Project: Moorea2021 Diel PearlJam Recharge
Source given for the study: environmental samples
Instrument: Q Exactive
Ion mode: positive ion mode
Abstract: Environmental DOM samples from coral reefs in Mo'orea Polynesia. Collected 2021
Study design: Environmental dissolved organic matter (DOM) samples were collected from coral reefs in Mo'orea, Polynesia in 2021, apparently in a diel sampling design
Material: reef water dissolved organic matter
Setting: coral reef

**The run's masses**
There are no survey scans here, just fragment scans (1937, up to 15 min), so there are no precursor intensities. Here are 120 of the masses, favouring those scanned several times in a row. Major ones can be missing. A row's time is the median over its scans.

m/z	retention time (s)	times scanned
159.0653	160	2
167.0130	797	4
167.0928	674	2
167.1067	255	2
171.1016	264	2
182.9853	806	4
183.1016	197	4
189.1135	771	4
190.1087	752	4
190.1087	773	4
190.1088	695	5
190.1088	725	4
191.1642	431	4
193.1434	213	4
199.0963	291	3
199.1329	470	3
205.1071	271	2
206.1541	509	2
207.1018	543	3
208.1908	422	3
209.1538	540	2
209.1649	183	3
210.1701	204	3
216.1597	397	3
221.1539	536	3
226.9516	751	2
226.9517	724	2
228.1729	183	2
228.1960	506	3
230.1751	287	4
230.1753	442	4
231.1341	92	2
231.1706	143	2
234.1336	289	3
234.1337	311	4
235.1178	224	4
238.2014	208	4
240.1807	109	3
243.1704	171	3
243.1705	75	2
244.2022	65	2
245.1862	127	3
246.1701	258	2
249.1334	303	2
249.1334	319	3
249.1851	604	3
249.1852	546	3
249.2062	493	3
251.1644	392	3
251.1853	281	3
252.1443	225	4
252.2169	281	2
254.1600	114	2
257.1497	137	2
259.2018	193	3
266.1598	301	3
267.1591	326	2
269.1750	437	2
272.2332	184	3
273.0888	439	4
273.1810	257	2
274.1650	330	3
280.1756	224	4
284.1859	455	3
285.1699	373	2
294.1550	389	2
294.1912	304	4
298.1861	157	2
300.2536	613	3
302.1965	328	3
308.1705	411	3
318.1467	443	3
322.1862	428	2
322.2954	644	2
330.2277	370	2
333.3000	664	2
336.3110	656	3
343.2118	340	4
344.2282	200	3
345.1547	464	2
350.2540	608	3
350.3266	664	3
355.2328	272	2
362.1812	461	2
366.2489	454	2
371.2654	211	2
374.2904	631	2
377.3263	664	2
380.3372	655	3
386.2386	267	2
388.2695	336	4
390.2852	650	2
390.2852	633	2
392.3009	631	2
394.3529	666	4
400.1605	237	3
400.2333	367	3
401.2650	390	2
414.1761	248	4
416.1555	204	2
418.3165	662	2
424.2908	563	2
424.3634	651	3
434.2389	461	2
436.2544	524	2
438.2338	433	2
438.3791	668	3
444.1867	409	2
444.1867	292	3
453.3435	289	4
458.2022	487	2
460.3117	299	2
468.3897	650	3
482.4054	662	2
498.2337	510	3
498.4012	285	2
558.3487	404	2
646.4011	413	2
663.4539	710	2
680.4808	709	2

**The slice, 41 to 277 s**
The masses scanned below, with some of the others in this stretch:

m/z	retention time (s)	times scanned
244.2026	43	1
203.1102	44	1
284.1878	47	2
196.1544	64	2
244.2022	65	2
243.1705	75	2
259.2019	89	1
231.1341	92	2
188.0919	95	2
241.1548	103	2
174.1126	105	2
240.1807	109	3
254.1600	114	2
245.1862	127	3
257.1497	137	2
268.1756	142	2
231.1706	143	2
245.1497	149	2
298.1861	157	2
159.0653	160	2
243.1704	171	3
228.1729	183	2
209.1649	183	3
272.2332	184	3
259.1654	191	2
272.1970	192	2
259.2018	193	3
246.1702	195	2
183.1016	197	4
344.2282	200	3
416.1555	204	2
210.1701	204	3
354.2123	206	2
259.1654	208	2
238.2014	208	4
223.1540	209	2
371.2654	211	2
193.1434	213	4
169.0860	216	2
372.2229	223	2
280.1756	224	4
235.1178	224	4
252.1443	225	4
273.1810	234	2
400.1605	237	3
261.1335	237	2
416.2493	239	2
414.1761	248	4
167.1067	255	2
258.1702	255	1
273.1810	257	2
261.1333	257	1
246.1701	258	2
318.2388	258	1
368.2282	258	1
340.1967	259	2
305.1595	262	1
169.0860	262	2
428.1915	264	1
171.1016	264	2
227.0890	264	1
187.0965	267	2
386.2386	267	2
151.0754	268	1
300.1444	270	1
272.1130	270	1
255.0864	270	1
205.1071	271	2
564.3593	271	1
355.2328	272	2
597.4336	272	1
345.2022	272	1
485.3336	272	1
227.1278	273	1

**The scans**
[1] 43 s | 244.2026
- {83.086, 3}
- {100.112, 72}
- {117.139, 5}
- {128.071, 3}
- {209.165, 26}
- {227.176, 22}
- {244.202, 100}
[M+H]+ of C12H25N3O2; best candidate, uncertain: N'-(6-aminohexyl)hexanediamide, NCCCCCCNC(=O)CCCCC(N)=O.
Peak assignments:
- m/z 244.202 precursor
- m/z 227.176 C12H23N2O2+ (NH3 lost)
- m/z 209.165 C12H21N2O+ (H2O + NH3 lost)
- m/z 128.071 C6H10NO2+
- m/z 117.139 C6H17N2+
- m/z 100.112 C6H14N+
- m/z 83.086 C6H11+
Ranked candidates for C12H25N3O2 [M+H]+:
- N'-(6-aminohexyl)hexanediamide, NCCCCCCNC(=O)CCCCC(N)=O: 52%
- other: 48%

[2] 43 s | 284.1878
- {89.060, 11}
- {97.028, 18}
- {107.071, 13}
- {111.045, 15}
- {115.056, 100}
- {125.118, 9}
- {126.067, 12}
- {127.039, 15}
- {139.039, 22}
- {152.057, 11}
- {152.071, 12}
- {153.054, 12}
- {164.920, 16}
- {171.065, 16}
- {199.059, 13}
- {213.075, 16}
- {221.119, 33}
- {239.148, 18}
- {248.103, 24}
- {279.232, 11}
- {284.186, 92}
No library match. No confident formula. By mass alone: 139.039 C7H7O3+, 127.039 C6H7O3+, 111.045 C6H7O2+, 107.071 C4H11O3+.

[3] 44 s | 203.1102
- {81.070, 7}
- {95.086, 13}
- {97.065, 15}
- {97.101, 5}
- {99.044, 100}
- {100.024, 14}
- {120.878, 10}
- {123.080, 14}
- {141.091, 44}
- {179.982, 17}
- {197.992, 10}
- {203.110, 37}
Ion formula probably C10H19O2S+.
Peak assignments:
- m/z 203.110 precursor
- m/z 141.091 C8H13O2+ (C2H6S lost)
- m/z 123.080 C8H11O+
- m/z 99.044 C5H7O2+
- m/z 97.101 C7H13+
- m/z 97.065 C6H9O+
- m/z 95.086 C7H11+
- m/z 81.070 C6H9+

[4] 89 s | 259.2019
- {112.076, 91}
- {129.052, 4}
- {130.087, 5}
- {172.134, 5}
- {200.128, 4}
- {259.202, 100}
Ion formula probably C13H27N2O3+.
Peak assignments:
- m/z 259.202 precursor
- m/z 200.128 C10H18NO3+ (C3H9N lost)
- m/z 172.134 C9H18NO2+ (C4H9NO lost)
- m/z 130.087 C6H12NO2+
- m/z 112.076 C6H10NO+

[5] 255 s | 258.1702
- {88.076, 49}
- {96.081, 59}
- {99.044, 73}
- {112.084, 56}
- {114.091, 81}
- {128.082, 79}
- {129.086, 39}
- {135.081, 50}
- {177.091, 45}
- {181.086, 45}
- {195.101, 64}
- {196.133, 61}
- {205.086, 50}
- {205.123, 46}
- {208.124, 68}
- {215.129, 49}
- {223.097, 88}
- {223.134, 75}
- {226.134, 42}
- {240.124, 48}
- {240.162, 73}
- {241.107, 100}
Ion formula probably C13H24NO4+.
Peak assignments:
- m/z 223.134 C13H19O3+ (H2O + NH3 lost)
- m/z 215.129 C11H19O4+ (C2H5N lost)
- m/z 205.123 C13H17O2+ (2 H2O + NH3 lost)
- m/z 196.133 C11H18NO2+ (C2H6O2 lost)
- m/z 195.101 C11H15O3+
- m/z 181.086 C10H13O3+
- m/z 177.091 C11H13O2+
- m/z 135.081 C9H11O+
- m/z 114.091 C6H12NO+
- m/z 99.044 C5H7O2+
- m/z 96.081 C6H10N+
- m/z 88.076 C4H10NO+

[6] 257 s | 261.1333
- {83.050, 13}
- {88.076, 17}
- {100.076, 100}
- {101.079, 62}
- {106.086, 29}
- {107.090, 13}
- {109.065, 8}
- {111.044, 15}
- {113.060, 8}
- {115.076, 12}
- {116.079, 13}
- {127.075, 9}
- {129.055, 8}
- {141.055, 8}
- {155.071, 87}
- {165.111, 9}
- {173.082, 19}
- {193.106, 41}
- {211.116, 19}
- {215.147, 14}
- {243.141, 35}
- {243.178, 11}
The ion is C12H21O6+. This scan alone may not settle the call.

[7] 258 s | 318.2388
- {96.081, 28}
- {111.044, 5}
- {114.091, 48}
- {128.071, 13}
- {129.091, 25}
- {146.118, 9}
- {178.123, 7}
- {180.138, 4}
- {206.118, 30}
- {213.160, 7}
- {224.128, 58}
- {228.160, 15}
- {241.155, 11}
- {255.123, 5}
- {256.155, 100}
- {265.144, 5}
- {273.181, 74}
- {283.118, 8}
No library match. No confident formula. Mass differences fit C2H7N to 273.181. By mass alone: 146.118 C7H16NO2+, 128.071 C6H10NO2+, 114.091 C6H12NO+, 96.081 C6H10N+.

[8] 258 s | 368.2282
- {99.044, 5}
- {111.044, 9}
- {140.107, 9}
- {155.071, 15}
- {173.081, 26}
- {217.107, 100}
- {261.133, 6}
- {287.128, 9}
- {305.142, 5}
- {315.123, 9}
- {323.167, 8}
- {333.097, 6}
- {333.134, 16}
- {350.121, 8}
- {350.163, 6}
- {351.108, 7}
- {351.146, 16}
The ion is C16H34NO8+. Some main peaks are unassigned, so the spectrum may be mixed.

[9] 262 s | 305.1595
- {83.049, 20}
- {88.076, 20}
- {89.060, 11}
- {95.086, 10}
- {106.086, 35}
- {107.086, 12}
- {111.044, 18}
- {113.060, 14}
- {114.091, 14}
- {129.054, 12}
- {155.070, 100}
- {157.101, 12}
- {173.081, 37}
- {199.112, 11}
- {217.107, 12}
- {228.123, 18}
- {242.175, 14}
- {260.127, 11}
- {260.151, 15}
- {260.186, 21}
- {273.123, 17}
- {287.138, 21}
Likely formula C14H24O7 ([M+H]+, ion C14H25O7+). This scan alone may not settle the call.
Peak assignments:
- m/z 217.107 C10H17O5+ (C4H8O2 lost)
- m/z 173.081 C8H13O4+
- m/z 157.101 C12H13+
- m/z 155.070 C8H11O3+
- m/z 129.054 C6H9O3+
- m/z 113.060 C6H9O2+
- m/z 111.044 C6H7O2+
- m/z 107.086 C8H11+
- m/z 95.086 C7H11+
- m/z 89.060 C4H9O2+
- m/z 83.049 C5H7O+
Ranked candidates:
- 1,4,7,10,13-pentaoxacyclononadecane-14,19-dione, O=C1CCCCC(=O)OCCOCCOCCOCCO1 as [M+H]+: 30%
- bis[2-(2-hydroxyethoxy)ethyl] hexanedioate, O=C(CCCCC(=O)OCCOCCO)OCCOCCO as [M+H-H2O]+: 7%
- other: 63%

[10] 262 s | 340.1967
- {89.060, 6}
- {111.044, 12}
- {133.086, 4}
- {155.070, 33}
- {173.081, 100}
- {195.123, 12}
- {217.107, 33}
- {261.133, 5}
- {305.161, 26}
Tentatively O=C(O)CCCCC(=O)OCCOCCOCCOCCO or a related isomer (C14H26O8, [M+NH4]+).
Peak assignments:
- m/z 305.161 C14H25O7+ (H2O + NH3 lost)
- m/z 261.133 C12H21O6+
- m/z 195.123 C8H19O5+
- m/z 173.081 C8H13O4+
- m/z 155.070 C8H11O3+
- m/z 133.086 C6H13O3+
- m/z 111.044 C6H7O2+
- m/z 89.060 C4H9O2+
Ranked candidates for C14H26O8 [M+NH4]+:
- O=C(O)CCCCC(=O)OCCOCCOCCOCCO: 27%
- bis[2-(2-hydroxyethoxy)ethyl] hexanedioate, O=C(CCCCC(=O)OCCOCCO)OCCOCCO: 6%
- other: 67%

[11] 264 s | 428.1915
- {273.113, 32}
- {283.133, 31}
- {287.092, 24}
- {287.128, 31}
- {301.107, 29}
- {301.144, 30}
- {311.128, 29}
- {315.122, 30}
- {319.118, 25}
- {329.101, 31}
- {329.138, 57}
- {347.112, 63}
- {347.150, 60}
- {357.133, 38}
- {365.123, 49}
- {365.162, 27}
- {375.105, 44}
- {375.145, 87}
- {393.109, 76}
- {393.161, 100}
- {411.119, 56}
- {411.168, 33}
Likely formula C20H26O9 ([M+NH4]+, ion C20H30NO9+).
Peak assignments:
- m/z 375.145 C20H23O7+ (2 H2O + NH3 lost)
- m/z 365.162 C19H25O7+ (CH5NO2 lost)
- m/z 365.123 C18H21O8+
- m/z 357.133 C20H21O6+
- m/z 347.150 C19H23O6+
- m/z 347.112 C18H19O7+
- m/z 329.138 C19H21O5+
- m/z 329.101 C18H17O6+
- m/z 319.118 C17H19O6+
- m/z 315.122 C18H19O5+
- m/z 311.128 C19H19O4+
- m/z 301.144 C18H21O4+
- m/z 301.107 C17H17O5+
- m/z 287.128 C17H19O4+
- m/z 283.133 C18H19O3+

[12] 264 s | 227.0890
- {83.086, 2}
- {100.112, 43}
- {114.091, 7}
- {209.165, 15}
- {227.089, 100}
The ion is C9H16NaO5+. This ion alone may not settle the call.

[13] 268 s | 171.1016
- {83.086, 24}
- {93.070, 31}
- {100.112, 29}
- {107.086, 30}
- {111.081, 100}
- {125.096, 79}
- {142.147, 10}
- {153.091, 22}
Likely formula C9H14O3 ([M+H]+, ion C9H15O3+). Class: Lactones.
Peak assignments:
- m/z 153.091 C9H13O2+ (H2O lost)
- m/z 125.096 C8H13O+ (CH2O2 lost)
- m/z 111.081 C7H11O+ (C2H4O2 lost)
- m/z 107.086 C8H11+ (CH2O2 + H2O lost)
- m/z 93.070 C7H9+ (C2H6O3 lost)
- m/z 83.086 C6H11+ (C3H4O3 lost)

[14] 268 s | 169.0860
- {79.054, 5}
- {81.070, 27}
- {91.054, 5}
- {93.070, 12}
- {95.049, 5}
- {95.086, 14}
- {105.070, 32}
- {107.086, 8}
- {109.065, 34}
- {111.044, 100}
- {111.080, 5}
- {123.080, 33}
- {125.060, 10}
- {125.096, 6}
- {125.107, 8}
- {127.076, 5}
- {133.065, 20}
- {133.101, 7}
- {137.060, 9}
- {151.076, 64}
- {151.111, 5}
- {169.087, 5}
The ion is C9H13O3+. May be an in-source fragment.
Peak assignments:
- m/z 169.087 precursor
- m/z 151.076 C9H11O2+ (H2O lost)
- m/z 137.060 C8H9O2+ (CH4O lost)
- m/z 133.065 C9H9O+ (2 H2O lost)
- m/z 127.076 C7H11O2+ (C2H2O lost)
- m/z 125.096 C8H13O+ (CO2 lost)
- m/z 125.060 C7H9O2+ (C2H4O lost)
- m/z 123.080 C8H11O+ (CH2O2 lost)
- m/z 111.080 C7H11O+ (C2H2O2 lost)
- m/z 111.044 C6H7O2+ (C3H6O lost)
- m/z 109.065 C7H9O+ (C2H4O2 lost)
- m/z 107.086 C8H11+ (CH2O3 lost)
- m/z 105.070 C8H9+ (CH2O2 + H2O lost)
- m/z 95.086 C7H11+ (C2H2O3 lost)
- m/z 95.049 C6H7O+ (C3H6O2 lost)
- m/z 93.070 C7H9+ (C2H4O3 lost)
- m/z 91.054 C7H7+ (C2H6O3 lost)
- m/z 81.070 C6H9+ (C3H4O3 lost)
- m/z 79.054 C6H7+ (C3H6O3 lost)

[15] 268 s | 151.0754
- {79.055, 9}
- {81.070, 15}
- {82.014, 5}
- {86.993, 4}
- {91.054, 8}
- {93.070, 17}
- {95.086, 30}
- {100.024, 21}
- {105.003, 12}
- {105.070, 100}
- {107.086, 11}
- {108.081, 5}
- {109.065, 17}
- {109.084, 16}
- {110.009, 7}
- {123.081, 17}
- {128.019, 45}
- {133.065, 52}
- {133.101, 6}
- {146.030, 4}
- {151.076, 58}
The ion is C9H11O2+.
Peak assignments:
- m/z 151.076 precursor
- m/z 133.065 C9H9O+ (H2O lost)
- m/z 123.081 C8H11O+ (CO lost)
- m/z 109.065 C7H9O+ (C2H2O lost)
- m/z 107.086 C8H11+ (CO2 lost)
- m/z 105.070 C8H9+ (CH2O2 lost)
- m/z 95.086 C7H11+ (C2O2 lost)
- m/z 93.070 C7H9+ (C2H2O2 lost)
- m/z 91.054 C7H7+ (C2H4O2 lost)
- m/z 81.070 C6H9+ (C3H2O2 lost)
- m/z 79.055 C6H7+ (C3H4O2 lost)

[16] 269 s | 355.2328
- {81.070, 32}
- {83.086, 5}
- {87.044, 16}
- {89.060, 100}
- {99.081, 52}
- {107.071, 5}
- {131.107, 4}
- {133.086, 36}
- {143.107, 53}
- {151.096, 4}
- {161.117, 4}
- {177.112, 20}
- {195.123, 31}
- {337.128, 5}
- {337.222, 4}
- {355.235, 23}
Likely formula C16H34O8 ([M+H]+, ion C16H35O8+).
Peak assignments:
- m/z 355.235 precursor
- m/z 337.222 C16H33O7+ (H2O lost)
- m/z 195.123 C8H19O5+
- m/z 177.112 C8H17O4+
- m/z 161.117 C8H17O3+
- m/z 151.096 C6H15O4+
- m/z 143.107 C8H15O2+
- m/z 133.086 C6H13O3+
- m/z 131.107 C7H15O2+
- m/z 107.071 C4H11O3+
- m/z 99.081 C6H11O+
- m/z 89.060 C4H9O2+
- m/z 87.044 C4H7O2+
- m/z 83.086 C6H11+
- m/z 81.070 C6H9+

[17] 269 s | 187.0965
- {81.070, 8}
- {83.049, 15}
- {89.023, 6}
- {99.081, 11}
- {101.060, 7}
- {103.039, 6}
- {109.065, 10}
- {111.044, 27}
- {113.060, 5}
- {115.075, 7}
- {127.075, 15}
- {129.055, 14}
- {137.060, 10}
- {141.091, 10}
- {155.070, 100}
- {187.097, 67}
The ion is C9H15O4+.
Peak assignments:
- m/z 187.097 precursor
- m/z 155.070 C8H11O3+ (CH4O lost)
- m/z 141.091 C8H13O2+ (CH2O2 lost)
- m/z 137.060 C8H9O2+
- m/z 129.055 C6H9O3+ (C3H6O lost)
- m/z 127.075 C7H11O2+ (C2H4O2 lost)
- m/z 115.075 C6H11O2+ (C3H4O2 lost)
- m/z 113.060 C6H9O2+ (C3H6O2 lost)
- m/z 111.044 C6H7O2+ (C3H8O2 lost)
- m/z 109.065 C7H9O+ (C2H6O3 lost)
- m/z 103.039 C4H7O3+ (C5H8O lost)
- m/z 101.060 C5H9O2+ (C4H6O2 lost)
- m/z 99.081 C6H11O+ (C3H4O3 lost)
- m/z 89.023 C3H5O3+ (C6H10O lost)
- m/z 83.049 C5H7O+
- m/z 81.070 C6H9+

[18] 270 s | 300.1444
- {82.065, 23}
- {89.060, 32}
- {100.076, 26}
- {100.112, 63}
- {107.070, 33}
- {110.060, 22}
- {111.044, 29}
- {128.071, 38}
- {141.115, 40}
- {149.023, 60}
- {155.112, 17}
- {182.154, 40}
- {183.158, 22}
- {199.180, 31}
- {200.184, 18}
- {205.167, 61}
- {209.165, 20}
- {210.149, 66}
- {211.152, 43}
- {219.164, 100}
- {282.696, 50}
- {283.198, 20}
The ion is C14H22NO6+. This scan alone may not settle the call.
Peak assignments:
- m/z 210.149 C12H20NO2+ (C2H2O4 lost)
- m/z 182.154 C11H20NO+
- m/z 149.023 C8H5O3+
- m/z 111.044 C6H7O2+
- m/z 107.070 C4H11O3+
- m/z 89.060 C4H9O2+

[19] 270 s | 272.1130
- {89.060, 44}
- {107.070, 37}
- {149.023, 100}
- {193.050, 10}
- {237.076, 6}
[M+NH4]+ of C12H14O6; best candidate, uncertain: 2-[2-(2-hydroxyethoxy)ethoxycarbonyl]benzoic acid, O=C(O)c1ccccc1C(=O)OCCOCCO.
Peak assignments:
- m/z 237.076 C12H13O5+ (H2O + NH3 lost)
- m/z 193.050 C10H9O4+
- m/z 149.023 C8H5O3+
- m/z 107.070 C4H11O3+
- m/z 89.060 C4H9O2+
Ranked candidates for C12H14O6 [M+NH4]+:
- 2-[2-(2-hydroxyethoxy)ethoxycarbonyl]benzoic acid, O=C(O)c1ccccc1C(=O)OCCOCCO: 65%
- other: 35%

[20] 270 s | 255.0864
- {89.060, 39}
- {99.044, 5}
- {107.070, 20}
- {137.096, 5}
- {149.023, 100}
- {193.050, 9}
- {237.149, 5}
Comes out with scan 19, and the two masses fit one molecule, C12H14O6, as [M+NH4]+ there and [M+H]+ here. [M+H]+ of C12H14O6; best candidate, uncertain: 2-[2-(2-hydroxyethoxy)ethoxycarbonyl]benzoic acid, O=C(O)c1ccccc1C(=O)OCCOCCO.
Peak assignments:
- m/z 193.050 C10H9O4+ (C2H6O2 lost)
- m/z 149.023 C8H5O3+
- m/z 137.096 C9H13O+
- m/z 107.070 C4H11O3+
- m/z 99.044 C5H7O2+
- m/z 89.060 C4H9O2+
Ranked candidates for C12H14O6 [M+H]+:
- 2-[2-(2-hydroxyethoxy)ethoxycarbonyl]benzoic acid, O=C(O)c1ccccc1C(=O)OCCOCCO: 57%
- bis(2-hydroxyethyl) benzene-1,2-dicarboxylate, O=C(OCCO)c1ccccc1C(=O)OCCO: 5%
- other: 38%

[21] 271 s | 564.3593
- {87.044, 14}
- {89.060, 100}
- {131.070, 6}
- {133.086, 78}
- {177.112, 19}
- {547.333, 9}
[M+NH4]+, C24H50O13, OCCOCCOCCOCCOCCOCCOCCOCCOCCOCCOCCOCCO, dodecaethylene glycol [level 2].
Peak assignments:
- m/z 547.333 C24H51O13+ (NH3 lost)
- m/z 177.112 C8H17O4+
- m/z 133.086 C6H13O3+
- m/z 131.070 C6H11O3+
- m/z 89.060 C4H9O2+
- m/z 87.044 C4H7O2+

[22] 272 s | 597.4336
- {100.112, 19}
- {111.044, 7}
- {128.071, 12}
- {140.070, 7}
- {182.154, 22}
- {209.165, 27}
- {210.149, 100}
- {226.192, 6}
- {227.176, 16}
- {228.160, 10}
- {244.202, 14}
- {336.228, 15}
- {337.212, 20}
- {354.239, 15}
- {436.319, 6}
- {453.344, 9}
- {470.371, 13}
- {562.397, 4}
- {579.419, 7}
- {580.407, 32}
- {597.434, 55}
Likely formula C30H56N6O6 ([M+H]+, ion C30H57N6O6+).
Peak assignments:
- m/z 597.434 precursor
- m/z 580.407 C30H54N5O6+ (NH3 lost)
- m/z 562.397 C30H52N5O5+ (H2O + NH3 lost)
- m/z 470.371 C24H48N5O4+
- m/z 453.344 C24H45N4O4+
- m/z 354.239 C18H32N3O4+
- m/z 337.212 C18H29N2O4+
- m/z 336.228 C18H30N3O3+
- m/z 244.202 C12H26N3O2+
- m/z 228.160 C12H22NO3+
- m/z 227.176 C12H23N2O2+
- m/z 226.192 C12H24N3O+
- m/z 210.149 C12H20NO2+
- m/z 209.165 C12H21N2O+
- m/z 182.154 C11H20NO+
- m/z 140.070 C7H10NO2+
- m/z 128.071 C6H10NO2+
- m/z 111.044 C6H7O2+
- m/z 100.112 C6H14N+
Ranked candidates for C30H56N6O6 [M+H]+:
- NC(=O)CCCCC(=O)NCCCCCCNC(=O)CCCCC(=O)NCCCCCCNC(=O)CCCCC(N)=O (in silico): 14%
- other: 86%

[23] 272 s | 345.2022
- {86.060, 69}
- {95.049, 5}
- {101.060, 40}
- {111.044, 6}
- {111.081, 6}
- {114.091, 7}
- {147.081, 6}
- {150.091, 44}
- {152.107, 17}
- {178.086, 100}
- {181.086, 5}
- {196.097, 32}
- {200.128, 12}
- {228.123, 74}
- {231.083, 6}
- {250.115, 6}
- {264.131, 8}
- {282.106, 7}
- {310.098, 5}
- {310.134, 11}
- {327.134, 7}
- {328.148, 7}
Likely formula C16H28N2O6 ([M+H]+, ion C16H29N2O6+).
Peak assignments:
- m/z 228.123 C11H18NO4+
- m/z 200.128 C10H18NO3+
- m/z 196.097 C10H14NO3+
- m/z 181.086 C10H13O3+
- m/z 178.086 C10H12NO2+
- m/z 152.107 C9H14NO+
- m/z 150.091 C9H12NO+
- m/z 147.081 C10H11O+
- m/z 114.091 C6H12NO+
- m/z 111.081 C7H11O+
- m/z 111.044 C6H7O2+
- m/z 101.060 C5H9O2+
- m/z 95.049 C6H7O+
- m/z 86.060 C4H8NO+
Ranked candidates for C16H28N2O6 [M+H]+:
- O=C(O)CCCNC(=O)CCCCCCC(=O)NCCCC(=O)O: 24%
- COC(=O)CCCNC(=O)CCCCC(=O)NCCCC(=O)OC (in silico): 5%
- CC(C)C(NC(=O)CCCCC(=O)NC(C(=O)O)C(C)C)C(=O)O: 3%
- other: 68%

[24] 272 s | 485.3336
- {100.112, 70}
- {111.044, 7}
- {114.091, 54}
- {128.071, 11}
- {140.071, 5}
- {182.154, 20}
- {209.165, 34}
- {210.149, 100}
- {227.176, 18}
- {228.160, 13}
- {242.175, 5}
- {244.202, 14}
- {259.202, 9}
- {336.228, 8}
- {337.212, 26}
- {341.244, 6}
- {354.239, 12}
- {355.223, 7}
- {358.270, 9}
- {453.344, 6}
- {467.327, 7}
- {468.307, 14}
Likely formula C24H44N4O6 ([M+H]+, ion C24H45N4O6+).
Peak assignments:
- m/z 468.307 C24H42N3O6+ (NH3 lost)
- m/z 358.270 C18H36N3O4+
- m/z 355.223 C18H31N2O5+
- m/z 354.239 C18H32N3O4+
- m/z 341.244 C18H33N2O4+
- m/z 337.212 C18H29N2O4+
- m/z 336.228 C18H30N3O3+
- m/z 259.202 C13H27N2O3+
- m/z 244.202 C12H26N3O2+
- m/z 242.175 C13H24NO3+
- m/z 228.160 C12H22NO3+
- m/z 227.176 C12H23N2O2+
- m/z 210.149 C12H20NO2+
- m/z 209.165 C12H21N2O+
- m/z 182.154 C11H20NO+
- m/z 140.071 C7H10NO2+
- m/z 128.071 C6H10NO2+
- m/z 114.091 C6H12NO+
- m/z 111.044 C6H7O2+
- m/z 100.112 C6H14N+

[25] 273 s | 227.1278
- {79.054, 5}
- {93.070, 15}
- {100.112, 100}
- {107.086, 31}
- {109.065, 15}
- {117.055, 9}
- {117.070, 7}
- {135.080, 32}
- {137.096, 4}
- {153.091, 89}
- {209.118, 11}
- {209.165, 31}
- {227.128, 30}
The ion is C12H19O4+. May be an in-source fragment.
Peak assignments:
- m/z 227.128 precursor
- m/z 209.118 C12H17O3+ (H2O lost)
- m/z 153.091 C9H13O2+ (C3H6O2 lost)
- m/z 137.096 C9H13O+ (C3H6O3 lost)
- m/z 135.080 C9H11O+ (C3H8O3 lost)
- m/z 117.070 C9H9+
- m/z 117.055 C5H9O3+
- m/z 109.065 C7H9O+
- m/z 107.086 C8H11+
- m/z 93.070 C7H9+
- m/z 79.054 C6H7+

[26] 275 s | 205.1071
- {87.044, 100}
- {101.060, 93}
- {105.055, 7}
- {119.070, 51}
Likely formula C9H16O5 ([M+H]+, ion C9H17O5+).
Peak assignments:
- m/z 119.070 C5H11O3+ (C4H6O2 lost)
- m/z 105.055 C4H9O3+
- m/z 101.060 C5H9O2+
- m/z 87.044 C4H7O2+

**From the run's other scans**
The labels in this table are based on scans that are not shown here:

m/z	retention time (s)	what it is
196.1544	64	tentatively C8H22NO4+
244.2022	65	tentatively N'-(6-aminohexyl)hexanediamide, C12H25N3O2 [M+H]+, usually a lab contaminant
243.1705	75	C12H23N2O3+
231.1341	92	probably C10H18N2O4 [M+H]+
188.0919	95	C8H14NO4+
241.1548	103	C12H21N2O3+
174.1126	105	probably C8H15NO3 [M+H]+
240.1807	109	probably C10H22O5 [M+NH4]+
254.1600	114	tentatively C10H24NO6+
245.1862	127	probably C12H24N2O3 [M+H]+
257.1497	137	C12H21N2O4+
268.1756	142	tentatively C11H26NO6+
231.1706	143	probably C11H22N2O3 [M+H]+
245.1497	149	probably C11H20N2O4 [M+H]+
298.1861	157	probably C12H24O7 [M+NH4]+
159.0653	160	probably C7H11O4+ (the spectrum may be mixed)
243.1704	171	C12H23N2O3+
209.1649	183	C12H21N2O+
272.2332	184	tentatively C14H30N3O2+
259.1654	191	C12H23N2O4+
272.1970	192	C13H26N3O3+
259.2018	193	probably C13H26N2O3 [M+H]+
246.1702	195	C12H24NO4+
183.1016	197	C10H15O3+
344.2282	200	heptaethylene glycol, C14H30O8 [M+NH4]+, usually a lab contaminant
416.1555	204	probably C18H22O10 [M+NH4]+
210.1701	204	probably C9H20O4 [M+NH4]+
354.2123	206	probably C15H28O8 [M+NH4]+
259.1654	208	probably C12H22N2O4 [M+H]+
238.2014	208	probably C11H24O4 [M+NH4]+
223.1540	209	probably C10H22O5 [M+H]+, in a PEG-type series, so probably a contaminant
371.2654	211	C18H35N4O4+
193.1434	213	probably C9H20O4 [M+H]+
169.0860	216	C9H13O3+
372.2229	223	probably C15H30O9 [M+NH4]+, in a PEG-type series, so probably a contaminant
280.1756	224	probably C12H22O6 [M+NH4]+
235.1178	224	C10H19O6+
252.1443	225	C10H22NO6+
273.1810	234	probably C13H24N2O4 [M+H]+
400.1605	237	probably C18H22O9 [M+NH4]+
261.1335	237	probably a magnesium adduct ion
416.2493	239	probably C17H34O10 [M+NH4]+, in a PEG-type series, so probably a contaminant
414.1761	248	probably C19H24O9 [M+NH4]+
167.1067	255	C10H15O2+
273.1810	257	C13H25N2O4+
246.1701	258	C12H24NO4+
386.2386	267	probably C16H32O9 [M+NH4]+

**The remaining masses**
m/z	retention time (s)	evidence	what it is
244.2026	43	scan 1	tentatively N'-(6-aminohexyl)hexanediamide, C12H25N3O2 [M+H]+, usually a lab contaminant
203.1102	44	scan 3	tentatively C10H19O2S+
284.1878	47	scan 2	unlabelled
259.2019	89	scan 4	tentatively C13H27N2O3+
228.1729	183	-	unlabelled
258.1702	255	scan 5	tentatively C13H24NO4+
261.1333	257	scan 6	probably C12H21O6+
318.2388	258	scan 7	unlabelled
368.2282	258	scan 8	probably C16H34NO8+ (the spectrum may be mixed)
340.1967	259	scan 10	tentatively O=C(O)CCCCC(=O)OCCOCCOCCOCCO or an isomer, C14H26O8 [M+NH4]+, usually a lab contaminant
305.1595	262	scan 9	probably C14H24O7 [M+H]+
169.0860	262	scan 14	C9H13O3+
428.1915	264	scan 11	probably C20H26O9 [M+NH4]+
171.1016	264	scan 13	probably C9H14O3 [M+H]+
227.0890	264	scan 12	probably C9H16NaO5+
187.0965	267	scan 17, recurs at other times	C9H15O4+ (perhaps background, or a peak's tail)
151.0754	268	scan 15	C9H11O2+
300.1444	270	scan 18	probably C14H22NO6+
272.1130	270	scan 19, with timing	probably [M+NH4]+ of the molecule that gives 255.0864 (C12H14O6), usually a lab contaminant
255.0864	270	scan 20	tentatively 2-[2-(2-hydroxyethoxy)ethoxycarbonyl]benzoic acid, C12H14O6 [M+H]+, usually a lab contaminant
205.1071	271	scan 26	probably C9H16O5 [M+H]+
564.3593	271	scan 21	putatively dodecaethylene glycol, C24H50O13 [M+NH4]+, usually a lab contaminant
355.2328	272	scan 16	probably C16H34O8 [M+H]+, in a PEG-type series, so probably a contaminant
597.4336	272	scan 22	probably C30H56N6O6 [M+H]+
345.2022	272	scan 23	probably C16H28N2O6 [M+H]+
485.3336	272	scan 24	probably C24H44N4O6 [M+H]+
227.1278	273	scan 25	C12H19O4+

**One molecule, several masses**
- At 270 s, 2 masses probably come from one molecule, tentatively 2-[2-(2-hydroxyethoxy)ethoxycarbonyl]benzoic acid (C12H14O6), usually a lab contaminant: 255.0864 [M+H]+ and 272.1130 [M+NH4]+.